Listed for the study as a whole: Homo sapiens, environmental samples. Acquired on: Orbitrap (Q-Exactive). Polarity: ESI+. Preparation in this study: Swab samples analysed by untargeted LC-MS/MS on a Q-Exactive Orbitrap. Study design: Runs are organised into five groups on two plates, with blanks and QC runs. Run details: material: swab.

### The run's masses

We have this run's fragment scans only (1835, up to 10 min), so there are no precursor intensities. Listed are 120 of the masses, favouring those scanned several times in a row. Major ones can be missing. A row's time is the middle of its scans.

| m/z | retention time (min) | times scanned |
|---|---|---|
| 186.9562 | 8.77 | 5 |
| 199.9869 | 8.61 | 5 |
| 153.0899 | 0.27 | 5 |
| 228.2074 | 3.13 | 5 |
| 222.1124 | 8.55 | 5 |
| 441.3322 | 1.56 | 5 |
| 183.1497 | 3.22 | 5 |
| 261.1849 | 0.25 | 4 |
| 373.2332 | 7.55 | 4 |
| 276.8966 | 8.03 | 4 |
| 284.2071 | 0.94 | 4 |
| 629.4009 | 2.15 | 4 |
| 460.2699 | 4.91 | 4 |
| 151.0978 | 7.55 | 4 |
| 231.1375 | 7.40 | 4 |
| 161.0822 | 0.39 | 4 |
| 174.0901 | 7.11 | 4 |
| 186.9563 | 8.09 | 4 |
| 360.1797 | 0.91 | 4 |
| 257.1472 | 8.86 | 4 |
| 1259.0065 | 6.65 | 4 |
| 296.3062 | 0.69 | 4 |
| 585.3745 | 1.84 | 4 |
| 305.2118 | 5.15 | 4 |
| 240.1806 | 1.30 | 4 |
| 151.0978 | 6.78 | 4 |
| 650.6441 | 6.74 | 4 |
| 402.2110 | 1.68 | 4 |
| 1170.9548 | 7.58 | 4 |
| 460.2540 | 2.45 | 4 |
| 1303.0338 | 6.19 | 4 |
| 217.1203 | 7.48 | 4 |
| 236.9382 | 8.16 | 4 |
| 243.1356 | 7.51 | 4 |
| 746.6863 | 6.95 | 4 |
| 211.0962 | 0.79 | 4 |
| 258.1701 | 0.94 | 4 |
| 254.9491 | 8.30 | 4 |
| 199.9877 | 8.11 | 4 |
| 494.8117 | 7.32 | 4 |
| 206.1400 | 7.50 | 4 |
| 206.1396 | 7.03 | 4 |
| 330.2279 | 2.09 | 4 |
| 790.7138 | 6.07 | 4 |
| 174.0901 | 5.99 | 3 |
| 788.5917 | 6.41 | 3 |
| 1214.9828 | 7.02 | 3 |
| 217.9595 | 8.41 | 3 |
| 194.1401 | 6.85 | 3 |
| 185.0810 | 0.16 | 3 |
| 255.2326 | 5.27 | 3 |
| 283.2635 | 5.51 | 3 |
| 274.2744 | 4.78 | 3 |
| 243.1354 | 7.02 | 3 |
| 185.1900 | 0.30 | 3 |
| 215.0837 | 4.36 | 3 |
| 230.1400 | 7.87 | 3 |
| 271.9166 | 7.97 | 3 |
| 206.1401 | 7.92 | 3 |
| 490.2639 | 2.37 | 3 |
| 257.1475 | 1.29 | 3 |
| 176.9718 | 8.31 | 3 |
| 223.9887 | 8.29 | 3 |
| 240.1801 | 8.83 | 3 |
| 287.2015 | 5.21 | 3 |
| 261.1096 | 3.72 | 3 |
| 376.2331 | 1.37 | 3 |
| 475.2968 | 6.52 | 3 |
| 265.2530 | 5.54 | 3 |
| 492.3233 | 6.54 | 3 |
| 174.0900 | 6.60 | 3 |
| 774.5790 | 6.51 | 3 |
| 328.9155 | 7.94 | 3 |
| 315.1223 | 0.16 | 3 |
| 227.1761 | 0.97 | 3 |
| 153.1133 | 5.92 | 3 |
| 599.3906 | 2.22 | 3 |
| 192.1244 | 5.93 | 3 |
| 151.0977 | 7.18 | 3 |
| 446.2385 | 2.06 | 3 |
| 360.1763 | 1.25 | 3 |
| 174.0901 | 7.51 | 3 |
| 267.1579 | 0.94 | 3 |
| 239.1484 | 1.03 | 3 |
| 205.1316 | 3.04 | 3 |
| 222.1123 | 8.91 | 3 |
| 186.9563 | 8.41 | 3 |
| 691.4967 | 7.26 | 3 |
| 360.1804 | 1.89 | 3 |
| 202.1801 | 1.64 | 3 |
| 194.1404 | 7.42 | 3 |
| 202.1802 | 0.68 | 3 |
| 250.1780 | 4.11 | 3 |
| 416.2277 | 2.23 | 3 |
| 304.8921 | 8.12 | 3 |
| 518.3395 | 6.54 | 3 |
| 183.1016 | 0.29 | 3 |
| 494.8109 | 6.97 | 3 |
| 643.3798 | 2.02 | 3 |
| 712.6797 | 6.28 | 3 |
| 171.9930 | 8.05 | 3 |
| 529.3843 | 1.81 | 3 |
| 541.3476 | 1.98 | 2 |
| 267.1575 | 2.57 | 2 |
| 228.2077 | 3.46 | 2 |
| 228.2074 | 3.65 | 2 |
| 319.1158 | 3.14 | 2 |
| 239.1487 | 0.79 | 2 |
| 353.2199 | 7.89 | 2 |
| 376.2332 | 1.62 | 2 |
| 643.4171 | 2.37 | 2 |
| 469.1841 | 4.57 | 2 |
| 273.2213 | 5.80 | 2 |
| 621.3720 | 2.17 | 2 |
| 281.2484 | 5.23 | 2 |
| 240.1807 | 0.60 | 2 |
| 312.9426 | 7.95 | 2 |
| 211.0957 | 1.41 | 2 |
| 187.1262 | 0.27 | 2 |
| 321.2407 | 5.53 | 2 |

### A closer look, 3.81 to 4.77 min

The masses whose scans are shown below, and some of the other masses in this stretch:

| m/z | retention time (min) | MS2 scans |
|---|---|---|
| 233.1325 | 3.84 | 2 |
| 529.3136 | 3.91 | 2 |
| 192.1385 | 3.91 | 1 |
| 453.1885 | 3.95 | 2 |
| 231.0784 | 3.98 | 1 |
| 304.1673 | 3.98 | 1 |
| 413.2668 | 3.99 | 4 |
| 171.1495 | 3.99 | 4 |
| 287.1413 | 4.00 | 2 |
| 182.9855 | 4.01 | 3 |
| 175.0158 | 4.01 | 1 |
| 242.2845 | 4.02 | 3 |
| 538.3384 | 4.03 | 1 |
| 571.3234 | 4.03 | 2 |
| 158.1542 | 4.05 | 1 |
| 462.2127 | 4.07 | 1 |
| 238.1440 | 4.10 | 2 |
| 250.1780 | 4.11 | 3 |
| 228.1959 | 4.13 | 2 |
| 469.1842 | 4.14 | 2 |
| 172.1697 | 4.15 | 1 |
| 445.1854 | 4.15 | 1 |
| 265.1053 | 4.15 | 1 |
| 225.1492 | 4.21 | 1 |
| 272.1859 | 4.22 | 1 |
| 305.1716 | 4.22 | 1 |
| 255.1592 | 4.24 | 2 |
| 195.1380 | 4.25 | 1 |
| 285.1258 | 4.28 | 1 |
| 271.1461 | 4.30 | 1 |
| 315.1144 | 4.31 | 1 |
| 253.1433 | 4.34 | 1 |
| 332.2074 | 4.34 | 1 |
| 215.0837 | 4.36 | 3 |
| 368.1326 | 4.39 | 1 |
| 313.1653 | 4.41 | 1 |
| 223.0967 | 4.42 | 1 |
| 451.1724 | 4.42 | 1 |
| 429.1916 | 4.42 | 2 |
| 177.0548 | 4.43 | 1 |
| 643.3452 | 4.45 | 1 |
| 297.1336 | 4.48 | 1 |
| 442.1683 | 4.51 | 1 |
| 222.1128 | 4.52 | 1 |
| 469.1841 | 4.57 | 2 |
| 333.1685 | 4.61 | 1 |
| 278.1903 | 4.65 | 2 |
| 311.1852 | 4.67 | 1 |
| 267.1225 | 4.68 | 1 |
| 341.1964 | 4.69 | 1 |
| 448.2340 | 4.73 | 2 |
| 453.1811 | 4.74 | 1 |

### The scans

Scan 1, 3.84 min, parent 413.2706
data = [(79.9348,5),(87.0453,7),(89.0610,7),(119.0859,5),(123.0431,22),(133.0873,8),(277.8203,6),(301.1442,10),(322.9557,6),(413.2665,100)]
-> Low-mass fragments fit 133.0873 C6H13O3+, 119.0859 C9H11+, 89.0610 C4H9O2+, 87.0453 C4H7O2+. Possible markers: 133.0873 (polyethylene glycol unit), 89.0610 (polyethylene glycol unit).

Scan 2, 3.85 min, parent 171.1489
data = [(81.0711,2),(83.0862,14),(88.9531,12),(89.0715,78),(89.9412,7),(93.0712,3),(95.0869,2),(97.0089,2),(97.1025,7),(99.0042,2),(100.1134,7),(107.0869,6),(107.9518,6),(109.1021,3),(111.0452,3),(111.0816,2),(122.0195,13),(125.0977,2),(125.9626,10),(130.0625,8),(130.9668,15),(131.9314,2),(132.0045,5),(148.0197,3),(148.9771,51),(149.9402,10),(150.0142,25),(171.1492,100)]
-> Ion formula C9H19N2O+; adduct and structure open. A better scan would help confirm this.

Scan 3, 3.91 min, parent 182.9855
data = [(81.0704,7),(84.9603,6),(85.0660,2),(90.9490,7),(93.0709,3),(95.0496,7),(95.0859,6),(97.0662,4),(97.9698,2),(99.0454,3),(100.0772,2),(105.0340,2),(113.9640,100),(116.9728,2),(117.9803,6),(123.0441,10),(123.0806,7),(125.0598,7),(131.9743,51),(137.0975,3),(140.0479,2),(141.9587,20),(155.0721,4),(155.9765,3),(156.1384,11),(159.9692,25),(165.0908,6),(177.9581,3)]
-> Likely iron adduct ion: FeC5H7N2O2+. A better scan would help confirm this. Confidence 0.92.

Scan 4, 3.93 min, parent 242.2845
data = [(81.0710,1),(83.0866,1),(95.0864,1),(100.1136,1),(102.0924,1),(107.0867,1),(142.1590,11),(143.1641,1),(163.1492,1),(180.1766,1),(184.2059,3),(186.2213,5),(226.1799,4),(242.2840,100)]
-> Best structure, with high confidence: Tetrabutylammonium, CCCC[N+](CCCC)(CCCC)CCCC (C16H36N, [M]+). Confidence 0.96. Class: Organonitrogen compounds.
Chance of each structure for C16H36N [M]+:
Tetrabutylammonium, CCCC[N+](CCCC)(CCCC)CCCC (96%)
other (4%)
Assigned peaks:
83.0866: C6H11+
142.1590: C9H20N+ (loss of C7H16)
184.2059: C12H26N+ (loss of C4H10)
186.2213: C12H28N+ (loss of C4H8)
242.2840: precursor

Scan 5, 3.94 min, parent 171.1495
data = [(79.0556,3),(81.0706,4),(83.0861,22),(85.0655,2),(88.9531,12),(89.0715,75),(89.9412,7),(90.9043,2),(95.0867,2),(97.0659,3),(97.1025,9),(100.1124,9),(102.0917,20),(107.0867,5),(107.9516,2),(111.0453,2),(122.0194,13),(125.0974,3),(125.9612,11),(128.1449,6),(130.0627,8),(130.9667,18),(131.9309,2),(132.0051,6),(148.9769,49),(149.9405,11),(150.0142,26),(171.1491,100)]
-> C9H19N2O+; most likely C9H18N2O as [M+H]+. No structure assigned.

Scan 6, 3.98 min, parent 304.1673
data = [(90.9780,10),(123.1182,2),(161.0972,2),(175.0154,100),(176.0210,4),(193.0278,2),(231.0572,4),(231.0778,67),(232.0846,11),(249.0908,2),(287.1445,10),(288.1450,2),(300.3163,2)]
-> C14H27NO4P+; most likely C14H23O4P as [M+NH4]+. No structure assigned. Confidence 0.96.
Chance of each structure for C14H23O4P [M+NH4]+:
dibutyl phenyl phosphate, CCCCOP(=O)(OCCCC)Oc1ccccc1 (10%)
(2,4-ditert-butylphenyl) dihydrogen phosphate, CC(C)(C)c1ccc(OP(=O)(O)O)c(C(C)(C)C)c1 (9%)
(3,5-ditert-butylphenyl) dihydrogen phosphate, CC(C)(C)c1cc(OP(=O)(O)O)cc(C(C)(C)C)c1 (5%)
other (76%)
Assigned peaks:
175.0154: C6H8O4P+ (loss of C8H19N)
231.0778: C10H16O4P+ (loss of C4H11N)

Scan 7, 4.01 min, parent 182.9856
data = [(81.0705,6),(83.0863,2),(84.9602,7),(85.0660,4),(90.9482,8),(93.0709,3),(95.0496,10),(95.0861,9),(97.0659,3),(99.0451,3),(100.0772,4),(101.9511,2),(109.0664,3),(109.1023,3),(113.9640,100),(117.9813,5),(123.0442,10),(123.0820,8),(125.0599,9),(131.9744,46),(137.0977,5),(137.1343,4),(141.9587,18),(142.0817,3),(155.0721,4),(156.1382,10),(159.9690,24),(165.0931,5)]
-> Likely iron adduct ion: FeC5H7N2O2+. A better scan would help confirm this. Confidence 0.92.

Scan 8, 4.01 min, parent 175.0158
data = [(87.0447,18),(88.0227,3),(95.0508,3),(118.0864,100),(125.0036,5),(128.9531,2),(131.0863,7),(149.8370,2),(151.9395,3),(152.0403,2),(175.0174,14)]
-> Low-mass fragments fit 87.0447 C4H7O2+.

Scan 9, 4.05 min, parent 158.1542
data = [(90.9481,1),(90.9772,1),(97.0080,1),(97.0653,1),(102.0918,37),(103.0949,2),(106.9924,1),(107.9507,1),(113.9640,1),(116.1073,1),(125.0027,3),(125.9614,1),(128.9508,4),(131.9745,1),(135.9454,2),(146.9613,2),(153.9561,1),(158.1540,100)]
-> C9H20NO+; most likely C9H19NO as [M+H]+. No structure assigned. Confidence 0.97.
Assigned peaks:
102.0918: C5H12NO+ (loss of C4H8)
158.1540: precursor

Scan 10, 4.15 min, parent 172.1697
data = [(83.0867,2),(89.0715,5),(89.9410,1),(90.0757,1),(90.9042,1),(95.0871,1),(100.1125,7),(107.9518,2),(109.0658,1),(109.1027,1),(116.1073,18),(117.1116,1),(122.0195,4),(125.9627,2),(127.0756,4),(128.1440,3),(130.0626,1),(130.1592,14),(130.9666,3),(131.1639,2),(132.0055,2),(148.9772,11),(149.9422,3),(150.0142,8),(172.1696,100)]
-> C10H22NO+; most likely C10H21NO as [M+H]+. No structure assigned. Confidence 0.95.
Assigned peaks:
83.0867: C6H11+ (loss of C4H11NO)
100.1125: C6H14N+ (loss of C4H8O)
116.1073: C6H14NO+ (loss of C4H8)
128.1440: C8H18N+ (loss of C2H4O)
130.1592: C8H20N+ (loss of C2H2O)
172.1696: precursor

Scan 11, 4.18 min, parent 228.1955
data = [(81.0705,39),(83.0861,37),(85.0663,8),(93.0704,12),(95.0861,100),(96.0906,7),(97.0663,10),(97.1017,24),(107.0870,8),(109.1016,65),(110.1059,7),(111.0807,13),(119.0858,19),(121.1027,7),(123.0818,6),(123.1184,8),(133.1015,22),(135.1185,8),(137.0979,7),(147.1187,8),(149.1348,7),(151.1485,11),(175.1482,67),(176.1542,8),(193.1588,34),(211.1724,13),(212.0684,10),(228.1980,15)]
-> Ion formula C13H26NO2+; adduct and structure open. Confidence 1.00.
Assigned peaks:
81.0705: C6H9+ (loss of C7H17NO2)
83.0861: C6H11+ (loss of C7H15NO2)
93.0704: C7H9+
95.0861: C7H11+ (loss of C6H15NO2)
97.1017: C7H13+ (loss of C6H13NO2)
107.0870: C8H11+
109.1016: C8H13+ (loss of C5H13NO2)
111.0807: C7H11O+ (loss of C6H15NO)
119.0858: C9H11+
121.1027: C9H13+
123.0818: C8H11O+
133.1015: C10H13+
151.1485: C11H19+ (loss of C2H7NO2)
175.1482: C13H19+ (loss of 2 H2O + NH3)
193.1588: C13H21O+ (loss of H2O + NH3)
228.1980: precursor

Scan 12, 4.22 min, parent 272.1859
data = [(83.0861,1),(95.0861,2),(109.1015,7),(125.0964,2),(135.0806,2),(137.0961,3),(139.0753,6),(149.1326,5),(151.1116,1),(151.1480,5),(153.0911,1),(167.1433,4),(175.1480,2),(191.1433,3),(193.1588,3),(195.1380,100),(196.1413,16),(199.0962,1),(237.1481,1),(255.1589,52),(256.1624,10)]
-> Ion formula C14H26NO4+; adduct and structure open. Confidence 1.00.
Assigned peaks:
109.1015: C8H13+ (loss of C6H13NO4)
139.0753: C8H11O2+ (loss of C6H15NO2)
149.1326: C11H17+ (loss of C3H9NO4)
151.1480: C11H19+ (loss of C3H7NO4)
195.1380: C12H19O2+ (loss of C2H7NO2)
255.1589: C14H23O4+ (loss of NH3)

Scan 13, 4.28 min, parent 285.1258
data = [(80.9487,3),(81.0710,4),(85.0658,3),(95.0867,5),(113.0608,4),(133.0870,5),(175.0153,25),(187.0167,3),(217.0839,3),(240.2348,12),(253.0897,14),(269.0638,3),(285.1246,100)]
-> Low-mass fragments fit 133.0870 C6H13O3+, 113.0608 C6H9O2+, 95.0867 C7H11+, 85.0658 C5H9O+, 81.0710 C6H9+. Possible markers: 133.0870 (polyethylene glycol unit).

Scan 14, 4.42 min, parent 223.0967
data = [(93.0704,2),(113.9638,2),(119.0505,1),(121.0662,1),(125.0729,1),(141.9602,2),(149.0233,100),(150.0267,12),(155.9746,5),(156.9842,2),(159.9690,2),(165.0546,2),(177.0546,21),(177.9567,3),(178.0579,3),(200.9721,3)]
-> Best structure, with high confidence: Diethyl phthalate, CCOC(=O)c1ccccc1C(=O)OCC (C12H14O4, [M+H]+). Confidence 0.92. Class: Benzene and substituted derivatives.
Chance of each structure for C12H14O4 [M+H]+:
Diethyl phthalate, CCOC(=O)c1ccccc1C(=O)OCC (92%)
other (8%)
Assigned peaks:
149.0233: C8H5O3+ (loss of C4H10O)
177.0546: C10H9O3+ (loss of C2H6O)

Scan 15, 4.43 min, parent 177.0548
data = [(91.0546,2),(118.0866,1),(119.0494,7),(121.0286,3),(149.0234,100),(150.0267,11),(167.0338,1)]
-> Ion formula C10H9O3+; adduct and structure open. Possibly formed in the source. Confidence 0.96.
Assigned peaks:
119.0494: C8H7O+ (loss of C2H2O2)
149.0234: C8H5O3+ (loss of C2H4)

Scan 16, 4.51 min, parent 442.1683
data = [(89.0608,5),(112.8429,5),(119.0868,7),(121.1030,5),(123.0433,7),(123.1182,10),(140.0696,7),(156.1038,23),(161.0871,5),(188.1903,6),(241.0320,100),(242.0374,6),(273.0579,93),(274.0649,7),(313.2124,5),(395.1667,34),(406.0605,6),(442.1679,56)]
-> Low-mass fragments fit 123.1182 C9H15+, 119.0868 C9H11+, 89.0608 C4H9O2+.

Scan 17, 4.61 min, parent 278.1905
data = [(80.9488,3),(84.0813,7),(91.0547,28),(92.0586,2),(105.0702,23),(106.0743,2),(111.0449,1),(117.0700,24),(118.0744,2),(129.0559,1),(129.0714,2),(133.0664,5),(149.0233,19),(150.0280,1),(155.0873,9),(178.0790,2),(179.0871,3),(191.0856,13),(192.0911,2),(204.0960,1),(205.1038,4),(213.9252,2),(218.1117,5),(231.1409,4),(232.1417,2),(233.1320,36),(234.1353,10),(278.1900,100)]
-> Ion formula C20H24N+; adduct and structure open. Confidence 1.00.
Assigned peaks:
84.0813: C5H10N+ (loss of C15H14)
91.0547: C7H7+ (loss of C13H17N)
105.0702: C8H9+ (loss of C12H15N)
117.0700: C9H9+ (loss of C11H15N)
129.0714: C10H9+ (loss of C10H15N)
179.0871: C14H11+ (loss of C6H13N)
191.0856: C15H11+ (loss of C5H13N)
233.1320: C18H17+ (loss of C2H7N)
278.1900: precursor

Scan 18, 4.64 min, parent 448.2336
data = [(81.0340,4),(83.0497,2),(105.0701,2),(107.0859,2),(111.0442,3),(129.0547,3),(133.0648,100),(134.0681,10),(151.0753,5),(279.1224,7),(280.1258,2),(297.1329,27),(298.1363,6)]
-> C24H34NO7+; most likely C24H30O7 as [M+NH4]+. No structure assigned. Confidence 0.91.
Assigned peaks:
133.0648: C9H9O+
151.0753: C9H11O2+
279.1224: C15H19O5+ (loss of C9H15NO2)
297.1329: C15H21O6+ (loss of C9H13NO)

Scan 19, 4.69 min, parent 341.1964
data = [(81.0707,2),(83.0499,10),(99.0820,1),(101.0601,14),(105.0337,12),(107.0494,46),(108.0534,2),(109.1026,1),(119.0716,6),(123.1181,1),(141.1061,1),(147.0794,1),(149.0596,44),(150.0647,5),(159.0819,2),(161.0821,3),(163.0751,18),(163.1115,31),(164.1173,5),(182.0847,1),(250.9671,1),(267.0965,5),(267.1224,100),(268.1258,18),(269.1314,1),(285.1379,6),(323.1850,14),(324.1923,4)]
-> C18H29O6+; most likely C18H28O6 as [M+H]+. No structure assigned. Confidence 0.97. Class: Benzene and substituted derivatives.
Chance of each structure for C18H28O6 [M+H]+:
CC(C)(C)c1cc(CCC(=O)OCC(CO)(CO)CO)ccc1O (in silico) (21%)
other (79%)
Assigned peaks:
83.0499: C5H7O+
101.0601: C5H9O2+
105.0337: C7H5O+
107.0494: C7H7O+
119.0716: C5H11O3+
149.0596: C9H9O2+ (loss of C9H20O4)
163.0751: C10H11O2+ (loss of C8H18O4)
163.1115: C11H15O+ (loss of C7H14O5)
267.1224: C14H19O5+ (loss of C4H10O)
323.1850: C18H27O5+ (loss of H2O)

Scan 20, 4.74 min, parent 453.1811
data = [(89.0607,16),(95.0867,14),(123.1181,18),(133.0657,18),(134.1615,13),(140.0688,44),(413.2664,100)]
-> Low-mass fragments fit 123.1181 C9H15+, 95.0867 C7H11+, 89.0607 C4H9O2+. Possible markers: 89.0607 (polyethylene glycol unit).

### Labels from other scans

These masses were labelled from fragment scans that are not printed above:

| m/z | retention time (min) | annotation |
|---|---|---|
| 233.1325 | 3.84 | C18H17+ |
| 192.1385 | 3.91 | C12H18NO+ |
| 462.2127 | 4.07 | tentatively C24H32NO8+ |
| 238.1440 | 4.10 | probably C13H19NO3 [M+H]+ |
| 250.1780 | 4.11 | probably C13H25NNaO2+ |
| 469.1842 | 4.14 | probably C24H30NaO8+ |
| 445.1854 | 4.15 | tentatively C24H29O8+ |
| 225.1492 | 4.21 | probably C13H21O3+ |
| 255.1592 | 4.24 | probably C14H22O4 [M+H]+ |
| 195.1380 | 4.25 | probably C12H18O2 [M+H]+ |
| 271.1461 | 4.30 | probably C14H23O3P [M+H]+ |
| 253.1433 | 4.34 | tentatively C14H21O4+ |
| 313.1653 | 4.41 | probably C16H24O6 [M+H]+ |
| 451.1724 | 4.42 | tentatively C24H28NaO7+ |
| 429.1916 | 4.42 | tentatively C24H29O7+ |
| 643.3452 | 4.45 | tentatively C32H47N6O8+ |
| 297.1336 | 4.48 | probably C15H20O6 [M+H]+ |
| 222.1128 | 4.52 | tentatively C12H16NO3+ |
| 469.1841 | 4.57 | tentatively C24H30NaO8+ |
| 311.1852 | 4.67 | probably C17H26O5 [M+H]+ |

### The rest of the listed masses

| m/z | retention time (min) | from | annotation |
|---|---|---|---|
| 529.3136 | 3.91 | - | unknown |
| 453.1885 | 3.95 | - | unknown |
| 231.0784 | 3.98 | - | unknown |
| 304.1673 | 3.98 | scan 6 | probably C14H23O4P [M+NH4]+ |
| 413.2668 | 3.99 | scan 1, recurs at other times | unknown (perhaps background, or a peak's tail) |
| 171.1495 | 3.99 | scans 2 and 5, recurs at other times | probably C9H18N2O [M+H]+ (perhaps background, or a peak's tail) |
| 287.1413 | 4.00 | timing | probably [M+H]+ of the molecule that gives 304.1673 (C14H23O4P) |
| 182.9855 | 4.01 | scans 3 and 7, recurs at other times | probably an iron adduct ion (perhaps background, or a peak's tail) |
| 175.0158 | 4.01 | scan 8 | unknown |
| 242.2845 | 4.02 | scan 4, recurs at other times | Tetrabutylammonium, C16H36N [M]+, usually a lab contaminant (perhaps background, or a peak's tail) |
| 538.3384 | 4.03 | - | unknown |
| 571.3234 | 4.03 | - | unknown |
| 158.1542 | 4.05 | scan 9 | probably C9H19NO [M+H]+ |
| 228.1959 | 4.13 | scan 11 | C13H26NO2+ |
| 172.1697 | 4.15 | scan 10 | probably C10H21NO [M+H]+ |
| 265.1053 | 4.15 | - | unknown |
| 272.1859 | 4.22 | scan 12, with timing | probably [M+NH4]+ of the molecule that gives 255.1592 (C14H22O4) |
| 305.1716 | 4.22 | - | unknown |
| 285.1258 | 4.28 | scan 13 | unknown |
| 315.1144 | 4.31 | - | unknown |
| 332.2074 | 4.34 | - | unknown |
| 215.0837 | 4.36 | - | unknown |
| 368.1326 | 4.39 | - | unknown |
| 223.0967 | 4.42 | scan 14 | Diethyl phthalate, C12H14O4 [M+H]+, usually a lab contaminant |
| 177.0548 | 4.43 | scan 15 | C10H9O3+ |
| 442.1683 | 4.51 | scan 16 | unknown |
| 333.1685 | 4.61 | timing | probably [M+Na]+ of the molecule that gives 311.1852 (C17H26O5) |
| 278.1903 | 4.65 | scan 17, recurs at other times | C20H24N+ (perhaps background, or a peak's tail) |
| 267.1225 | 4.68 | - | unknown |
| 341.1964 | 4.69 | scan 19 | probably C18H28O6 [M+H]+ |
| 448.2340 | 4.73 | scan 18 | probably C24H30O7 [M+NH4]+ |
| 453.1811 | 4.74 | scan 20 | unknown |

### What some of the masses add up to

- At 3.98 min, 2 masses probably come from one molecule, C14H23O4P: 304.1673 [M+NH4]+ and 287.1413 [M+H]+.
- At 4.24 min, 2 masses probably come from one molecule, C14H22O4: 255.1592 [M+H]+ and 272.1859 [M+NH4]+.
- At 4.67 min, 2 masses probably come from one molecule, C17H26O5: 311.1852 [M+H]+ and 333.1685 [M+Na]+.